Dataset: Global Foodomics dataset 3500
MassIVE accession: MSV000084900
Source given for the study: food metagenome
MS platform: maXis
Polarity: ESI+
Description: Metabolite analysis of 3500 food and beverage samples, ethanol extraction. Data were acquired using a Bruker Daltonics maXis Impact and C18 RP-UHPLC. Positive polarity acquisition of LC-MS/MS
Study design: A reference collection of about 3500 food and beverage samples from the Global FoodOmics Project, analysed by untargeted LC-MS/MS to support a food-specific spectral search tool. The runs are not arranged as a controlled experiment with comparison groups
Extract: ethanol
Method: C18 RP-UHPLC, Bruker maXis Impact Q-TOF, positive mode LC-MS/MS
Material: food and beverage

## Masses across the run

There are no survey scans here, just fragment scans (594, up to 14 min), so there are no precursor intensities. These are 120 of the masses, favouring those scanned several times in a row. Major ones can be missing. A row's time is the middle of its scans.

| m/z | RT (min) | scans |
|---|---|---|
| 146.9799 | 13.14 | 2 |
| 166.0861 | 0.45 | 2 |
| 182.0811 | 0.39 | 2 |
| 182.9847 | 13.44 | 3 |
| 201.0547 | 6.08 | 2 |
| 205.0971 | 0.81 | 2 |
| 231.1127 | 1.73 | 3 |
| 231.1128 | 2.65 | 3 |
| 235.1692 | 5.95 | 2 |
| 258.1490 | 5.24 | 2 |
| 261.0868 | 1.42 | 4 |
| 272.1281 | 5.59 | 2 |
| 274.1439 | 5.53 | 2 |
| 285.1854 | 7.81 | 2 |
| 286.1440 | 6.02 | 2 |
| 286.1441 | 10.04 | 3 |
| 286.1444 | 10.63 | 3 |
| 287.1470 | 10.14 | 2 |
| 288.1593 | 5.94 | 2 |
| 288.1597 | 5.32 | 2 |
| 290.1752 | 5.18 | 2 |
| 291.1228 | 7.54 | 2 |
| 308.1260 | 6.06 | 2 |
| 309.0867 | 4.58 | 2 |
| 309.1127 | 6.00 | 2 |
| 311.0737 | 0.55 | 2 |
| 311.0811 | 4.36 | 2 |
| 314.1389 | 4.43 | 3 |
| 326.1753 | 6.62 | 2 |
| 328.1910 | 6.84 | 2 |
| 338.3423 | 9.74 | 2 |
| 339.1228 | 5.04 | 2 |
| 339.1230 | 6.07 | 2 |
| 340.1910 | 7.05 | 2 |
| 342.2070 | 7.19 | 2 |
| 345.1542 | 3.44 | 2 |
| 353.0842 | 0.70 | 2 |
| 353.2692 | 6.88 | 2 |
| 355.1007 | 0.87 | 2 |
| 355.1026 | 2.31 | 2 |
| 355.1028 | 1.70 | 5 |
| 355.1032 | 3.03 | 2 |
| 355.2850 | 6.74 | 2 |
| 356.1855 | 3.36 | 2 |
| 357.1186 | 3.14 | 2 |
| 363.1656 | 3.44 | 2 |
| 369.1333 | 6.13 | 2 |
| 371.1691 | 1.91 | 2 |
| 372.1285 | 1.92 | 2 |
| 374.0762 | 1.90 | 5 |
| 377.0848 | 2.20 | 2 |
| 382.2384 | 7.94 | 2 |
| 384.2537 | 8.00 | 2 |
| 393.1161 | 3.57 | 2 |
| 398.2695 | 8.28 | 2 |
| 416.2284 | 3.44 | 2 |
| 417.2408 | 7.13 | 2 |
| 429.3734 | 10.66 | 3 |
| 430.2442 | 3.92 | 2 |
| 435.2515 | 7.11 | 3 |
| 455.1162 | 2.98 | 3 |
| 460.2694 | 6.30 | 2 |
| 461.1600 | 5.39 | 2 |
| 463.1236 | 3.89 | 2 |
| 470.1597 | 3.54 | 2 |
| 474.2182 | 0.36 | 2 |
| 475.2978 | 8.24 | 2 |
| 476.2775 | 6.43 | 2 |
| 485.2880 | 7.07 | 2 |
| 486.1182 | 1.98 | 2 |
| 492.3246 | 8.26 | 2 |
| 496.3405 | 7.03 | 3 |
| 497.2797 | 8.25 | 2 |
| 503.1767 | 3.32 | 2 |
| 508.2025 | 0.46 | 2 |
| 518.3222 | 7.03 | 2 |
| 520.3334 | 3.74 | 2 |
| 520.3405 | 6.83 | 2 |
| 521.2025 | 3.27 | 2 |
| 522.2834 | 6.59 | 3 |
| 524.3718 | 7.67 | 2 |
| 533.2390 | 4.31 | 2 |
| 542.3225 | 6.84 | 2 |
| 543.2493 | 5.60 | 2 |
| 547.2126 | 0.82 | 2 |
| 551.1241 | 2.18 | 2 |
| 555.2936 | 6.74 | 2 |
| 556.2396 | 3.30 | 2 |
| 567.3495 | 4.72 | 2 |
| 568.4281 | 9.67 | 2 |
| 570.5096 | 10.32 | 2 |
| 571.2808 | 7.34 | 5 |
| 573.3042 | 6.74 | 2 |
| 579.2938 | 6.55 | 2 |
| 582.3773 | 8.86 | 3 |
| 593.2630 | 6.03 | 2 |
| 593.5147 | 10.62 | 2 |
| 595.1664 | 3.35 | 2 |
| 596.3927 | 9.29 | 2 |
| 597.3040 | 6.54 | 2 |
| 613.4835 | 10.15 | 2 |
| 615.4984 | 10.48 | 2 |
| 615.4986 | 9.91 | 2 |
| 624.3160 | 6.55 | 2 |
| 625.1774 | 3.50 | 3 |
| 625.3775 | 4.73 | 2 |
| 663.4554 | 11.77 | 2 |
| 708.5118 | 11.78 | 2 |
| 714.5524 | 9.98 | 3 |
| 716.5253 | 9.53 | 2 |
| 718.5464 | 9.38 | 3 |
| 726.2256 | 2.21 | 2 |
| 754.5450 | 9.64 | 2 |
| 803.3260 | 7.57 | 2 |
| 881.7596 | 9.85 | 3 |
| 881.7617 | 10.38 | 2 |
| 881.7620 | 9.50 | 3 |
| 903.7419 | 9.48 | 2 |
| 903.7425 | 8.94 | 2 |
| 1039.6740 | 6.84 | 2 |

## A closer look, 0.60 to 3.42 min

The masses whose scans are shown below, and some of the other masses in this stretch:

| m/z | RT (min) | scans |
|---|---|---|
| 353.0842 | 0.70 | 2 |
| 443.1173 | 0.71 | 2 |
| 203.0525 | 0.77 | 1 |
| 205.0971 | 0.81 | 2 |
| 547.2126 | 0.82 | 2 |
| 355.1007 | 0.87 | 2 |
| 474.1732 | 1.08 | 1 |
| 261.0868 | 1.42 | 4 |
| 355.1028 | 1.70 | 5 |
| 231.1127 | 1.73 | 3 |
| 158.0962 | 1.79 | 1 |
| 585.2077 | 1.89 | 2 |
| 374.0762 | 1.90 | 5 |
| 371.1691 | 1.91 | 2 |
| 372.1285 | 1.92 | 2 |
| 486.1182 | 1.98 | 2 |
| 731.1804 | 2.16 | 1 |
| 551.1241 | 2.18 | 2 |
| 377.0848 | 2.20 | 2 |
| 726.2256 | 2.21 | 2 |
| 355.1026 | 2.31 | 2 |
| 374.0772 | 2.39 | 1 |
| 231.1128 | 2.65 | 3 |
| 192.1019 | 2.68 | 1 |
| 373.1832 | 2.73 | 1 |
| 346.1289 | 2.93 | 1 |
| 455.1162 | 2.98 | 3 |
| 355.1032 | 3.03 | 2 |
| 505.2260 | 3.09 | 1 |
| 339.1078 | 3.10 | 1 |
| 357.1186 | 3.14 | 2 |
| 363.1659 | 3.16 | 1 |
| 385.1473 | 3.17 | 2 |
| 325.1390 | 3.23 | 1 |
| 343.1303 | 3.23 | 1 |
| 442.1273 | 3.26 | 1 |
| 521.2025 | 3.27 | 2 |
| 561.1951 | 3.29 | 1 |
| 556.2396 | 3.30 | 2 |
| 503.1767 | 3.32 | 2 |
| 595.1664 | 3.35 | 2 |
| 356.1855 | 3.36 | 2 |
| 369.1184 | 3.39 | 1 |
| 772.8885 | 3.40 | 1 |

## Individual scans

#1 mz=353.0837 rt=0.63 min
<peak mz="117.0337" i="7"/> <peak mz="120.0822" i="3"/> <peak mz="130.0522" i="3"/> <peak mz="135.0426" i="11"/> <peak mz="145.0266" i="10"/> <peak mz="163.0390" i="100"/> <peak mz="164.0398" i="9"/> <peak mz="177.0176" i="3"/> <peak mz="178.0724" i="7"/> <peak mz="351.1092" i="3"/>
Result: Likely Vanillic acid 4-beta-d-glucoside, COc1cc(C(=O)O)ccc1OC1OC(CO)C(O)C(O)C1O or a close isomer (C14H18O9, [M+Na]+).
Structure candidates for C14H18O9 [M+Na]+, most likely first:
- Vanillic acid 4-beta-d-glucoside, COc1cc(C(=O)O)ccc1OC1OC(CO)C(O)C(O)C1O 0.10
- none of these 0.90
Peak formulas, by exact mass:
- 163.0390 C9H7O3+
- 145.0266 C7H6NaO2+
- 117.0337 C8H5O+

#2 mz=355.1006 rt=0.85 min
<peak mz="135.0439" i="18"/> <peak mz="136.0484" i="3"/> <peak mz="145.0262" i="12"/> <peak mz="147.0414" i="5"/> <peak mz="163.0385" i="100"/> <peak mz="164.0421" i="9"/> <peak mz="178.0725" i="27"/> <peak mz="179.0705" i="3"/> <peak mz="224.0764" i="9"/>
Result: Tentative composition C14H20NaO9+. This spectrum alone may not be enough to confirm it.
Peak formulas, by exact mass:
- 163.0385 C9H7O3+
- 147.0414 C7H8NaO2+
- 145.0262 C7H6NaO2+
- 135.0439 C8H7O2+

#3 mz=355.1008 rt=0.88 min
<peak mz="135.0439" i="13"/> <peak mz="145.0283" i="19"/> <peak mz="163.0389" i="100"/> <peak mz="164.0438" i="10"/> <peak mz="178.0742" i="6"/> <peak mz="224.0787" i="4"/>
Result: [M+H]+ of C16H18O9, probably Chlorogenic Acid, O=C(C=Cc1ccc(O)c(O)c1)OC1CC(O)(C(=O)O)CC(O)C1O. Class: Cinnamic acids and derivatives.
Structure candidates for C16H18O9 [M+H]+, most likely first:
- Chlorogenic Acid, O=C(C=Cc1ccc(O)c(O)c1)OC1CC(O)(C(=O)O)CC(O)C1O 0.87
- Cryptochlorogenic acid, O=C(C=Cc1ccc(O)c(O)c1)OC1C(O)CC(O)(C(=O)O)CC1O 0.04
- none of these 0.09
Peak formulas, by exact mass:
- 163.0389 C9H7O3+ caffeoyl acylium
- 145.0283 C9H5O2+
- 135.0439 C8H7O2+ (*C=Cc1ccc(O)c(O)c1)

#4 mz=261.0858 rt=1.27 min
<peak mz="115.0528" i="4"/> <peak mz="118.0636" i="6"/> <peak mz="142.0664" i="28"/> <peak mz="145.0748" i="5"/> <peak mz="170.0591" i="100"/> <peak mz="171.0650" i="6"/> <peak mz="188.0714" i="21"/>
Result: [M+H]+ of C13H12N2O4; best candidate, uncertain: O=C(O)C1Cc2c([nH]c3ccccc23)C(C(=O)O)N1.
Structure candidates for C13H12N2O4 [M+H]+, most likely first:
- O=C(O)C1Cc2c([nH]c3ccccc23)C(C(=O)O)N1 0.51
- none of these 0.49
Peak formulas, by exact mass:
- 188.0714 C11H10NO2+
- 170.0591 C11H8NO+

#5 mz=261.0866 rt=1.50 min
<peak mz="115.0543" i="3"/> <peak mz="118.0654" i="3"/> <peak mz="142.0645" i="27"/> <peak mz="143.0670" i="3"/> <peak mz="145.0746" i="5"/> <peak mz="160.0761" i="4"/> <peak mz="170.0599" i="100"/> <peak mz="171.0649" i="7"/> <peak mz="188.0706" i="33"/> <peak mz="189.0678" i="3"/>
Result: [M+H]+ of C13H12N2O4; best candidate, uncertain: O=C(O)C1Cc2c([nH]c3ccccc23)C(C(=O)O)N1.
Structure candidates for C13H12N2O4 [M+H]+, most likely first:
- O=C(O)C1Cc2c([nH]c3ccccc23)C(C(=O)O)N1 0.51
- none of these 0.49
Peak formulas, by exact mass:
- 188.0706 C11H10NO2+
- 170.0599 C11H8NO+
- 160.0761 C10H10NO+
- 142.0645 C10H8N+

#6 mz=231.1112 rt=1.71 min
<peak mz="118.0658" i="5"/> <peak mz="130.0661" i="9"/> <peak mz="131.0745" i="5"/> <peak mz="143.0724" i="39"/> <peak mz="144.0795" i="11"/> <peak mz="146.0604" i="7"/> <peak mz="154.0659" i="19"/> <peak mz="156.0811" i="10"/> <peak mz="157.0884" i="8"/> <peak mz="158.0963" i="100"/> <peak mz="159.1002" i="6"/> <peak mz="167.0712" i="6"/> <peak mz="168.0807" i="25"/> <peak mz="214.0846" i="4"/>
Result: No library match. No formula scored well. Small ions: 158.0963 C11H12N+, 156.0811 C11H10N+.

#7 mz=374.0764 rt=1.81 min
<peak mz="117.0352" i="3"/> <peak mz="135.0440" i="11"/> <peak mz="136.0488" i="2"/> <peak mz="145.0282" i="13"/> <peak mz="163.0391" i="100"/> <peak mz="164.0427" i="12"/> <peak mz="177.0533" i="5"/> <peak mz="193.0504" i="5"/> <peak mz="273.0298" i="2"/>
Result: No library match. No formula scored well.

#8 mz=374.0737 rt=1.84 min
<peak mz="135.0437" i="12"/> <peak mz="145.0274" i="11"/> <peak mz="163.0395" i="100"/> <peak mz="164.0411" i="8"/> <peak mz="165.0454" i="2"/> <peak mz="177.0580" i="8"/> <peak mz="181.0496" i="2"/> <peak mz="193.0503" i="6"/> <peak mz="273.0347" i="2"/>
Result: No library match. No formula scored well.

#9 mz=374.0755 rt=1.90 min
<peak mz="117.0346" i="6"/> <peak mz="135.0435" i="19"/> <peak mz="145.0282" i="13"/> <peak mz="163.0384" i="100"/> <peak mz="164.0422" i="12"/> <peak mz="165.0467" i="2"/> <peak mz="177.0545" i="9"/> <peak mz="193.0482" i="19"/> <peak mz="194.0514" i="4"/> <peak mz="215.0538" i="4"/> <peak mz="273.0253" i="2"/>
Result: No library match. No formula scored well.

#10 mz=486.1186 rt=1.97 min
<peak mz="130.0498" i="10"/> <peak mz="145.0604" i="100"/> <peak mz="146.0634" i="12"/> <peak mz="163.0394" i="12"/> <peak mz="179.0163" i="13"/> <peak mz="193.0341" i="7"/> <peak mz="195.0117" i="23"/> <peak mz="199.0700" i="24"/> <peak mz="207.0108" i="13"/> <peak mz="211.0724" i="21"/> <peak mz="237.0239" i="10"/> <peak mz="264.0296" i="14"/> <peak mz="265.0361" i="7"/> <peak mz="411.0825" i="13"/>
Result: Ion C19H24N3O10S+, likely [M+H]+ of C19H23N3O10S; structure open.
Peak formulas, by exact mass:
- 237.0239 C7H9O9+
- 207.0108 C10H7O3S+
- 195.0117 C9H7O3S+
- 193.0341 C6H9O7+
- 179.0163 C9H7O2S+
- 163.0394 C9H7O3+
- 145.0604 C5H9N2O3+
- 130.0498 C5H8NO3+

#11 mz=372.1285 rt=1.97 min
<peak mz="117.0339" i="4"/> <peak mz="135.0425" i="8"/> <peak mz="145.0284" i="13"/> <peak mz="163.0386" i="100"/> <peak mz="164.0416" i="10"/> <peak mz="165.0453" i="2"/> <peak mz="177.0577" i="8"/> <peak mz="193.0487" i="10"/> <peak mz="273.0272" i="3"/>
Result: Ion C16H22NO9+, likely [M+NH4]+ of C16H18O9; structure open.
Structure candidates for C16H18O9 [M+NH4]+, most likely first:
- Chlorogenic Acid, O=C(C=Cc1ccc(O)c(O)c1)OC1CC(O)(C(=O)O)CC(O)C1O 0.10
- none of these 0.90
Peak formulas, by exact mass:
- 193.0487 C10H9O4+
- 163.0386 C9H7O3+
- 145.0284 C9H5O2+
- 117.0339 C8H5O+

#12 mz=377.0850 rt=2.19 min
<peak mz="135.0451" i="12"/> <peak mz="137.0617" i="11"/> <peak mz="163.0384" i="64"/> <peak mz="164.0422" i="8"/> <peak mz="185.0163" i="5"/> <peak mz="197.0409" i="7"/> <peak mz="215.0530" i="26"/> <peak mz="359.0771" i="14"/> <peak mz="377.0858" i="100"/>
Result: Chlorogenic Acid, O=C(C=Cc1ccc(O)c(O)c1)OC1CC(O)(C(=O)O)CC(O)C1O or a close isomer (C16H18O9, [M+Na]+).
Structure candidates for C16H18O9 [M+Na]+, most likely first:
- Chlorogenic Acid, O=C(C=Cc1ccc(O)c(O)c1)OC1CC(O)(C(=O)O)CC(O)C1O 0.36
- Cryptochlorogenic acid, O=C(C=Cc1ccc(O)c(O)c1)OC1C(O)CC(O)(C(=O)O)CC1O 0.05
- 1-Caffeoylquinic acid, O=C(C=Cc1ccc(O)c(O)c1)OC1(C(=O)O)CC(O)C(O)C(O)C1 0.03
- none of these 0.56
Peak formulas, by exact mass:
- 377.0858 C16H18NaO9+ (precursor)
- 215.0530 C7H12NaO6+
- 197.0409 C7H10NaO5+
- 163.0384 C9H7O3+

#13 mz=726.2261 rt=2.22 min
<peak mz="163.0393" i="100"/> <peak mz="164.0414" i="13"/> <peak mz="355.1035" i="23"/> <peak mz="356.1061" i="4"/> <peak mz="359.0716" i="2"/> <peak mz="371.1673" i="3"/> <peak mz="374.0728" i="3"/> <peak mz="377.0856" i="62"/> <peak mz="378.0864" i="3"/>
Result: Elutes with scan 12, and the two masses fit one molecule, C16H18O9, as [M+Na]+ there and [2M+NH4]+ here. [2M+NH4]+ of C16H18O9; best candidate, uncertain: Chlorogenic Acid, O=C(C=Cc1ccc(O)c(O)c1)OC1CC(O)(C(=O)O)CC(O)C1O. Class: Organooxygen compounds. Another ion of the same compound would help confirm this.
Peak formulas, by exact mass:
- 377.0856 C18H17O9+
- 355.1035 C16H19O9+
- 163.0393 C9H7O3+

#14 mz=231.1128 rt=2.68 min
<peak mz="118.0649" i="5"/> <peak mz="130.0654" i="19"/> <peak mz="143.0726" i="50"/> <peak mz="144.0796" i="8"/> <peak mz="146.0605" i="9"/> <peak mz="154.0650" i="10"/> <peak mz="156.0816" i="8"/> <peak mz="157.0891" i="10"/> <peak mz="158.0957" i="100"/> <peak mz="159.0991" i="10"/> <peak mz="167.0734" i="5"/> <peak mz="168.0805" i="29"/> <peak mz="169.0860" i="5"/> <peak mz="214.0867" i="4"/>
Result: C13H14N2O2, seen as [M+H]+. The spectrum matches Tetrahydroharman-3-carboxylic acid, CC1NC(C(=O)O)Cc2c1[nH]c1ccccc21 (MSI level 2).
Peak formulas, by exact mass:
- 214.0867 C13H12NO2+
- 168.0805 C12H10N+
- 158.0957 C11H12N+
- 157.0891 C11H11N+•
- 156.0816 C11H10N+
- 154.0650 C11H8N+
- 146.0605 C9H8NO+
- 143.0726 C10H9N+•
- 130.0654 C9H8N+ indolylmethyl (quinolinium)
- 118.0649 C8H8N+

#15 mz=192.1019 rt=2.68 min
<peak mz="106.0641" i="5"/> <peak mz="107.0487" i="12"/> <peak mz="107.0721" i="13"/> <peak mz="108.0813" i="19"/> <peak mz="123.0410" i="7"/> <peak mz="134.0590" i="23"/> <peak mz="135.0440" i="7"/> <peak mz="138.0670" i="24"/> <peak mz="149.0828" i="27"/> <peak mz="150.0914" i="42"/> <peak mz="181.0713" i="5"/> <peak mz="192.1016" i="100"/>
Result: The ion is C11H14NO2+. Class: Pyridines and derivatives.
Peak formulas, by exact mass:
- 192.1016 C11H14NO2+ (precursor)
- 150.0914 C9H12NO+
- 149.0828 C9H11NO+•
- 138.0670 C8H10O2+•
- 135.0440 C8H7O2+
- 134.0590 C8H8NO+
- 108.0813 C7H10N+
- 107.0721 C7H9N+•
- 107.0487 C7H7O+
- 106.0641 C7H8N+

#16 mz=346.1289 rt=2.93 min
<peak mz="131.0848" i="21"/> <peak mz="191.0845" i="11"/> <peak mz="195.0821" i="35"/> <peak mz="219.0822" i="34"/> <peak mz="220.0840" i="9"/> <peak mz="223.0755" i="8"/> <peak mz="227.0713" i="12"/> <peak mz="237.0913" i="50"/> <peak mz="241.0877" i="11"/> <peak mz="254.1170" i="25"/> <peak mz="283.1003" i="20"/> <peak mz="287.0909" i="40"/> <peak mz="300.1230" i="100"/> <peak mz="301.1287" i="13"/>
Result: Ion C18H20NO6+, likely [M+H]+ of C18H19NO6; structure open.
Peak formulas, by exact mass:
- 300.1230 C17H18NO4+
- 287.0909 C16H15O5+
- 254.1170 C16H16NO2+
- 237.0913 C16H13O2+
- 223.0755 C15H11O2+
- 191.0845 C15H11+
- 131.0848 C10H11+

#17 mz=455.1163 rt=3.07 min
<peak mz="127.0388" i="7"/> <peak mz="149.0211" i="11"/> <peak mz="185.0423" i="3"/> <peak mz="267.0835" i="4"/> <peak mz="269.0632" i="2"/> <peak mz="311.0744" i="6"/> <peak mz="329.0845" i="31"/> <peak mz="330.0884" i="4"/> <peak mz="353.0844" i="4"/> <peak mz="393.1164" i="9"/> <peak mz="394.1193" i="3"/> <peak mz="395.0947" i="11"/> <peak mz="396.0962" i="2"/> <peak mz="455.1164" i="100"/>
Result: Licoagroside B, C18H24O12, [M+Na]+, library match (level 2). SMILES C(C(=O)O)C(C)(O)CC(=O)OCC1OC(Oc2c(C)occc2=O)C(O)C(O)C1O No standard was run, so an isomer is possible.
Peak formulas, by exact mass:
- 455.1164 C18H24NaO12+ (precursor)
- 395.0947 C16H20NaO10+
- 393.1164 C17H22NaO9+
- 353.0844 C14H18NaO9+
- 329.0845 C12H18NaO9+
- 269.0632 C10H14NaO7+
- 267.0835 C11H16NaO6+
- 185.0423 C6H10NaO5+
- 149.0211 C6H6NaO3+
- 127.0388 C6H7O3+

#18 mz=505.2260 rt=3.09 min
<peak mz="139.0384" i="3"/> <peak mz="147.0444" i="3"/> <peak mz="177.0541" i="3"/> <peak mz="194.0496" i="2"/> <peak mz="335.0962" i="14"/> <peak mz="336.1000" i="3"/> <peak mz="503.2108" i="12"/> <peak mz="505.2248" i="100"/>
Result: Ion C21H38NaO12+, likely [M+Na]+ of C21H38O12; structure open.
Structure candidates for C21H38O12 [M+Na]+, most likely first:
- CC(C)(O)C1CCC(C)(OC2OC(COC3OCC(O)C(O)C3O)C(O)C(O)C2O)C(O)C1 0.10
- none of these 0.90
Peak formulas, by exact mass:
- 505.2248 C21H38NaO12+ (precursor)
- 335.0962 C13H19O10+
- 177.0541 C10H9O3+
- 147.0444 C9H7O2+
- 139.0384 C7H7O3+

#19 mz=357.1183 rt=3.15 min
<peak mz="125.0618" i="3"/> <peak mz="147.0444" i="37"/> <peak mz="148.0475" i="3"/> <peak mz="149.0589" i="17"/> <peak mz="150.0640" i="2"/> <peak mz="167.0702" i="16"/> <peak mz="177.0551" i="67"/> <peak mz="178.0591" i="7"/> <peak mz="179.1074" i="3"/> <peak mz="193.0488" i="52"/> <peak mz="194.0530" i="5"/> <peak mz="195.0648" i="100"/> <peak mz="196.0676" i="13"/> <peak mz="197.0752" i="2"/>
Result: Tentatively Gentiopicroside, C=CC1C2=CCOC(=O)C2=COC1OC1OC(CO)C(O)C(O)C1O or a related isomer (C16H20O9, [M+H]+). Class: Organooxygen compounds.
Structure candidates for C16H20O9 [M+H]+, most likely first:
- Gentiopicroside, C=CC1C2=CCOC(=O)C2=COC1OC1OC(CO)C(O)C(O)C1O 0.46
- none of these 0.54
Peak formulas, by exact mass:
- 195.0648 C10H11O4+
- 193.0488 C10H9O4+
- 177.0551 C10H9O3+
- 167.0702 C9H11O3+
- 149.0589 C9H9O2+
- 147.0444 C9H7O2+

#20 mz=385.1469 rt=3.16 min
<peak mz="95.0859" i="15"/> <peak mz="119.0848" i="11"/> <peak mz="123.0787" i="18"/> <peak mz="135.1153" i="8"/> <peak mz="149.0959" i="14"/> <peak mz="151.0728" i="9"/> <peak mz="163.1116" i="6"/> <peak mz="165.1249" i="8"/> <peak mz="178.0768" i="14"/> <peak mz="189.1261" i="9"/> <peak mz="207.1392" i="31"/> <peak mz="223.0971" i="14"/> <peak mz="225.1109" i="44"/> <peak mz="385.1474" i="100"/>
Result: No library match. No formula scored well. Small ions: 163.1116 C11H15O+, 149.0959 C10H13O+, 119.0848 C9H11+, 95.0859 C7H11+.

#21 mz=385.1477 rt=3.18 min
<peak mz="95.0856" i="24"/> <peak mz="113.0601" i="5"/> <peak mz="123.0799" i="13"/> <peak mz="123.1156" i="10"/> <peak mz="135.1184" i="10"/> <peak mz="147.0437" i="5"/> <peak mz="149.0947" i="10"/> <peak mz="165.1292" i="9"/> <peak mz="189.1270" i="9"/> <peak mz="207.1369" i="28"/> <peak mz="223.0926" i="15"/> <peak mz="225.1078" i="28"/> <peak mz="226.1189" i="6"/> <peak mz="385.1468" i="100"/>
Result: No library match. No formula scored well. Small ions: 113.0601 C6H9O2+, 95.0856 C7H11+.

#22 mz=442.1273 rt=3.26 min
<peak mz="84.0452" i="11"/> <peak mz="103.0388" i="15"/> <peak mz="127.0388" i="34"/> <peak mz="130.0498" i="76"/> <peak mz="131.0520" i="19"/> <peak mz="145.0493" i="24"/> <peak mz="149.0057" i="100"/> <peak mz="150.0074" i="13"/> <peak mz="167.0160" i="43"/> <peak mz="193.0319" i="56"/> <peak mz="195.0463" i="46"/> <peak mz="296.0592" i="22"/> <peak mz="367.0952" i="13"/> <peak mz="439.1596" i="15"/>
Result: Ion C18H24N3O8S+, likely [M+H]+ of C18H23N3O8S; structure open.
Structure candidates for C18H23N3O8S [M+H]+, most likely first:
- NC(CCC(=O)NC(CSC=Cc1ccc(O)c(O)c1)C(=O)NCC(=O)O)C(=O)O 0.50
- C=Cc1ccc(O)c(O)c1SCC(NC(=O)CCC(N)C(=O)O)C(=O)NCC(=O)O 0.04
- none of these 0.46
Peak formulas, by exact mass:
- 367.0952 C16H19N2O6S+
- 296.0592 C13H14NO5S+
- 193.0319 C10H9O2S+
- 167.0160 C8H7O2S+
- 149.0057 C8H5OS+
- 145.0493 C6H9O4+
- 130.0498 C5H8NO3+
- 127.0388 C6H7O3+
- 103.0388 C4H7O3+
- 84.0452 C4H6NO+

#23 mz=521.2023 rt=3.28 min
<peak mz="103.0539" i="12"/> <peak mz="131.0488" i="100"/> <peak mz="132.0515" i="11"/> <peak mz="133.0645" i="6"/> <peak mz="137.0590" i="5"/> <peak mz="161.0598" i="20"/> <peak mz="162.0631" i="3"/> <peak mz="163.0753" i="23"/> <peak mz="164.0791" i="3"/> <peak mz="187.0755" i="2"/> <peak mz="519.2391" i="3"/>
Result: The ion is C26H33O11+.
Peak formulas, by exact mass:
- 163.0753 C10H11O2+
- 161.0598 C10H9O2+
- 137.0590 C8H9O2+
- 133.0645 C9H9O+
- 131.0488 C9H7O+
- 103.0539 C8H7+

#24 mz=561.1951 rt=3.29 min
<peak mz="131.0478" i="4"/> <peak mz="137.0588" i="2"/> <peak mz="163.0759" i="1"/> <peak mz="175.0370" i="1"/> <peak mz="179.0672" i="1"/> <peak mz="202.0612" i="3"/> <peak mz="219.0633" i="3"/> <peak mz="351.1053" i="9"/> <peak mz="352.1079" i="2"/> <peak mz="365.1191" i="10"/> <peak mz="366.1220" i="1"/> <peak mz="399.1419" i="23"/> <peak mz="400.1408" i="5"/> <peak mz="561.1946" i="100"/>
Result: Ion C26H34NaO12+, likely [M+Na]+ of C26H34O12; structure open.
Structure candidates for C26H34O12 [M+Na]+, most likely first:
- Citrusin A, COc1cc(C=CCO)ccc1OC(CO)C(O)c1ccc(OC2OC(CO)C(O)C(O)C2O)c(OC)c1 0.45
- COc1cc(C(O)C(COC2OC(CO)C(O)C(O)C2O)Oc2ccc(C=CCO)cc2OC)ccc1O 0.04
- COc1ccc(C=CCO)cc1OC(CO)C(O)c1ccc(OC2OC(CO)C(O)C(O)C2O)c(OC)c1 0.03
- none of these 0.48
Peak formulas, by exact mass:
- 561.1946 C26H34NaO12+ (precursor)
- 399.1419 C20H24NaO7+
- 365.1191 C16H22NaO8+
- 351.1053 C15H20NaO8+
- 219.0633 C10H12NaO4+
- 179.0672 C8H12NaO3+
- 175.0370 C8H8NaO3+
- 163.0759 C10H11O2+
- 137.0588 C8H9O2+

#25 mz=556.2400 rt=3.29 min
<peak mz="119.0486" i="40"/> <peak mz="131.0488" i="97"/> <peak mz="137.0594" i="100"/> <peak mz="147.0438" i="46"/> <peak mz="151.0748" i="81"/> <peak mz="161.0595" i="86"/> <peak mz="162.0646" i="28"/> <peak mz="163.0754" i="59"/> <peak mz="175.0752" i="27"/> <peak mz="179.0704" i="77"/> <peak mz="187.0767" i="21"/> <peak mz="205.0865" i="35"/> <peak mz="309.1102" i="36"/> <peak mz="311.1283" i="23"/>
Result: Appears at about the same time as scan 24, and together they fit one molecule, C26H34O12, as [M+Na]+ there and [M+NH4]+ here. Tentatively COc1cc(C(OC2OC(CO)C(O)C(O)C2O)C(CO)Oc2ccc(C=CCO)cc2OC)ccc1O or a related isomer (C26H34O12, [M+NH4]+).
Peak formulas, by exact mass:
- 205.0865 C12H13O3+
- 179.0704 C10H11O3+
- 175.0752 C11H11O2+
- 163.0754 C10H11O2+
- 161.0595 C10H9O2+
- 151.0748 C9H11O2+
- 147.0438 C9H7O2+
- 137.0594 C8H9O2+
- 131.0488 C9H7O+
- 119.0486 C8H7O+

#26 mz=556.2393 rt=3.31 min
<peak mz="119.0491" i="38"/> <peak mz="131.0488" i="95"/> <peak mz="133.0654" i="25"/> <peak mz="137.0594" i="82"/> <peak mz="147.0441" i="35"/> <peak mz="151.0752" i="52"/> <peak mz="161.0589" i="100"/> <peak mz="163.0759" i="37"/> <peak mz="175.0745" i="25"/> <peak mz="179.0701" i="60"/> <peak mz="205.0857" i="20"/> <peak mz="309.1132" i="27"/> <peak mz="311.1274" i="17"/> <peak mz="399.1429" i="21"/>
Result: Elutes with scan 24, and the two masses fit one molecule, C26H34O12, as [M+Na]+ there and [M+NH4]+ here. Tentatively COc1cc(C(OC2OC(CO)C(O)C(O)C2O)C(CO)Oc2ccc(C=CCO)cc2OC)ccc1O or a related isomer (C26H34O12, [M+NH4]+).
Peak formulas, by exact mass:
- 205.0857 C12H13O3+
- 179.0701 C10H11O3+
- 175.0745 C11H11O2+
- 163.0759 C10H11O2+
- 161.0589 C10H9O2+
- 151.0752 C9H11O2+
- 147.0441 C9H7O2+
- 137.0594 C8H9O2+
- 133.0654 C9H9O+
- 131.0488 C9H7O+
- 119.0491 C8H7O+

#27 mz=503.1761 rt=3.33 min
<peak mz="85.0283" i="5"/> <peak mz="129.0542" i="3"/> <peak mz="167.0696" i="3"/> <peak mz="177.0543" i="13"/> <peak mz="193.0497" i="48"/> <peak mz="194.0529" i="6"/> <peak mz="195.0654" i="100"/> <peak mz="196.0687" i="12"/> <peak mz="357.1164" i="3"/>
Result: Ion C22H31O13+, likely [M+H]+ of C22H30O13; structure open.
Structure candidates for C22H30O13 [M+H]+, most likely first:
- C=CC1C2=CCOC(=O)C2=COC1OC1OC(COC2OC(C)C(O)C(O)C2O)C(O)C(O)C1O (in silico) 0.20
- Clemomandshuricoside B, COc1cc(C=CC(=O)OC2OC(COC3OC(C)C(O)C(O)C3O)C(O)C(O)C2O)ccc1O 0.05
- none of these 0.75
Peak formulas, by exact mass:
- 195.0654 C10H11O4+
- 193.0497 C10H9O4+
- 177.0543 C10H9O3+
- 85.0283 C4H5O2+

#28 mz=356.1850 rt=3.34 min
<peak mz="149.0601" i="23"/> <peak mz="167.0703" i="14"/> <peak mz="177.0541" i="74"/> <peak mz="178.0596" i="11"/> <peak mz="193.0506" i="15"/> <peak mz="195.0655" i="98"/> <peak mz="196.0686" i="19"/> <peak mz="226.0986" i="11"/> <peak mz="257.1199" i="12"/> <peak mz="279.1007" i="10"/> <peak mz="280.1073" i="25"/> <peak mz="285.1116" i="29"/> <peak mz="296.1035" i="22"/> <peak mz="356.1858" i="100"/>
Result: Tentative composition C21H26NO4+.
Peak formulas, by exact mass:
- 356.1858 C21H26NO4+ (precursor)
- 296.1035 C18H16O4+•
- 285.1116 C17H17O4+
- 279.1007 C18H15O3+
- 257.1199 C19H15N+•
- 226.0986 C15H14O2+•
- 195.0655 C10H11O4+
- 177.0541 C10H9O3+
- 167.0703 C9H11O3+
- 149.0601 C9H9O2+

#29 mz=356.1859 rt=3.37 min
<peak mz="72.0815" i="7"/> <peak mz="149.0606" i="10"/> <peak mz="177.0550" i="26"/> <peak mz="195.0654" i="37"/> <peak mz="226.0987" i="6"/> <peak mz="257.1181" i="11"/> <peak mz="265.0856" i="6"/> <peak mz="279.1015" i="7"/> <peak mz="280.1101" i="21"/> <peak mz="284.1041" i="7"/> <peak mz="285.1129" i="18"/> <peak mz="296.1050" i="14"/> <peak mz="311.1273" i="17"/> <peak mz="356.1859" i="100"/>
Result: Tentative composition C21H26NO4+.
Peak formulas, by exact mass:
- 356.1859 C21H26NO4+ (precursor)
- 311.1273 C19H19O4+
- 296.1050 C18H16O4+•
- 285.1129 C17H17O4+
- 284.1041 C17H16O4+•
- 280.1101 C18H16O3+•
- 279.1015 C18H15O3+
- 257.1181 C16H17O3+
- 226.0987 C15H14O2+•
- 195.0654 C10H11O4+
- 177.0550 C10H9O3+
- 72.0815 C4H10N+

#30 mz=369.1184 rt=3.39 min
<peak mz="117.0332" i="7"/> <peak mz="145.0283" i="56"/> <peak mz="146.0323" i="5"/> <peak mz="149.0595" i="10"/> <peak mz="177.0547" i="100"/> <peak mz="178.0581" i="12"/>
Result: 3-O-Feruloylquinic acid, COc1cc(C=CC(=O)OC2CC(O)(C(=O)O)CC(O)C2O)ccc1O or a close isomer (C17H20O9, [M+H]+).
Structure candidates for C17H20O9 [M+H]+, most likely first:
- 3-O-Feruloylquinic acid, COc1cc(C=CC(=O)OC2CC(O)(C(=O)O)CC(O)C2O)ccc1O 0.35
- COc1ccc(C=CC(=O)OC2CC(O)(C(=O)O)CC(O)C2O)cc1O 0.08
- 4-Feruloylquinic acid, COc1cc(C=CC(=O)OC2C(O)CC(O)(C(=O)O)CC2O)ccc1O 0.04
- none of these 0.53
Peak formulas, by exact mass:
- 177.0547 C10H9O3+
- 149.0595 C9H9O2+
- 145.0283 C9H5O2+
- 117.0332 C8H5O+

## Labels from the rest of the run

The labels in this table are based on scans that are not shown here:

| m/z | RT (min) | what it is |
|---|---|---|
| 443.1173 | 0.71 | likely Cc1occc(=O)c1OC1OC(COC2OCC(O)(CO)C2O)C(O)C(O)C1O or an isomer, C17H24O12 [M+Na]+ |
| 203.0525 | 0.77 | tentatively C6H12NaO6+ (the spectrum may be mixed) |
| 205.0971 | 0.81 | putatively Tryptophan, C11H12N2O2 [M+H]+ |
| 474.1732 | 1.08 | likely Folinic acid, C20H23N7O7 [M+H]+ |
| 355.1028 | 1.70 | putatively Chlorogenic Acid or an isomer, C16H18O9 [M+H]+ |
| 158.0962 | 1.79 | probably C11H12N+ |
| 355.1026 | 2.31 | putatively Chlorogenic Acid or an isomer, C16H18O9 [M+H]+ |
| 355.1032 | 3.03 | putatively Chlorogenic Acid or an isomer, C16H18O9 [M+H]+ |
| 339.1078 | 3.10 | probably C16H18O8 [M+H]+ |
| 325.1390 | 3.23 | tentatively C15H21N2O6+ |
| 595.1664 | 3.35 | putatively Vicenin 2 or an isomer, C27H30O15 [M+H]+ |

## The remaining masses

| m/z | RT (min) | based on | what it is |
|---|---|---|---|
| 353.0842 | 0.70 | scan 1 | likely Vanillic acid 4-beta-d-glucoside or an isomer, C14H18O9 [M+Na]+ |
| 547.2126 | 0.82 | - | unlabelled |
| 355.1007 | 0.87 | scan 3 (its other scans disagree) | likely Chlorogenic Acid, C16H18O9 [M+H]+ |
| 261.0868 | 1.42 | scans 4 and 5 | tentatively O=C(O)C1Cc2c([nH]c3ccccc23)C(C(=O)O)N1, C13H12N2O4 [M+H]+ |
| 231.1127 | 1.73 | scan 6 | unlabelled |
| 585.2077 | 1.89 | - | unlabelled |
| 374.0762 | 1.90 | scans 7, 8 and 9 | unlabelled |
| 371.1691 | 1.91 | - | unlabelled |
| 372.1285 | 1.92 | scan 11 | probably C16H18O9 [M+NH4]+ |
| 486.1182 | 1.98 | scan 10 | probably C19H23N3O10S [M+H]+ |
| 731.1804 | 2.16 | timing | probably [2M+Na]+ of the molecule that gives 377.0848 (Chlorogenic Acid or an isomer) |
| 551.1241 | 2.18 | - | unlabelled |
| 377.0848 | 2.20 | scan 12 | Chlorogenic Acid or an isomer, C16H18O9 [M+Na]+ |
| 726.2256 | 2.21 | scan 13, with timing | probably [2M+NH4]+ of the molecule that gives 377.0848 (Chlorogenic Acid or an isomer) |
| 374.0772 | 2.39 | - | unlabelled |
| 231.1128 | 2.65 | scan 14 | putatively Tetrahydroharman-3-carboxylic acid, C13H14N2O2 [M+H]+ |
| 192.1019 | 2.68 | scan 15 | C11H14NO2+ |
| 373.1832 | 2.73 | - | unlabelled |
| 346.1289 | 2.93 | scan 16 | probably C18H19NO6 [M+H]+ |
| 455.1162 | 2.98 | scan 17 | putatively Licoagroside B or an isomer, C18H24O12 [M+Na]+ |
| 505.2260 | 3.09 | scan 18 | probably C21H38O12 [M+Na]+ |
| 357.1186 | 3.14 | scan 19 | tentatively Gentiopicroside or an isomer, C16H20O9 [M+H]+ |
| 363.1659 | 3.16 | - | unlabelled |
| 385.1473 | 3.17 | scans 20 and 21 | unlabelled |
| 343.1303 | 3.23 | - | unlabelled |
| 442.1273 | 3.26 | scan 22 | probably C18H23N3O8S [M+H]+ |
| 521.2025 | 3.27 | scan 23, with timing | probably [M+H-H2O]+ of the molecule that gives 556.2396 (C26H34O12) |
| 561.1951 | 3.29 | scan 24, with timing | probably [M+Na]+ of the molecule that gives 556.2396 (C26H34O12) |
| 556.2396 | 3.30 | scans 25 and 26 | tentatively COc1cc(C(OC2OC(CO)C(O)C(O)C2O)C(CO)Oc2ccc(C=CCO)cc2OC)ccc1O or an isomer, C26H34O12 [M+NH4]+ |
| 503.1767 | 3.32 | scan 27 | probably C22H30O13 [M+H]+ |
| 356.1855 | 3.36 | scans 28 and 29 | tentatively C21H26NO4+ |
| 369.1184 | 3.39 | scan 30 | 3-O-Feruloylquinic acid or an isomer, C17H20O9 [M+H]+ |
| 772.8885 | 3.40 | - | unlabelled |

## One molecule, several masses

- At 2.20 min, 3 masses probably come from one molecule, Chlorogenic Acid or an isomer (C16H18O9): 377.0848 [M+Na]+, 731.1804 [2M+Na]+ and 726.2256 [2M+NH4]+.
- At 3.30 min, 3 masses probably come from one molecule, tentatively COc1cc(C(OC2OC(CO)C(O)C(O)C2O)C(CO)Oc2ccc(C=CCO)cc2OC)ccc1O or an isomer (C26H34O12): 556.2396 [M+NH4]+, 561.1951 [M+Na]+ and 521.2025 [M+H-H2O]+.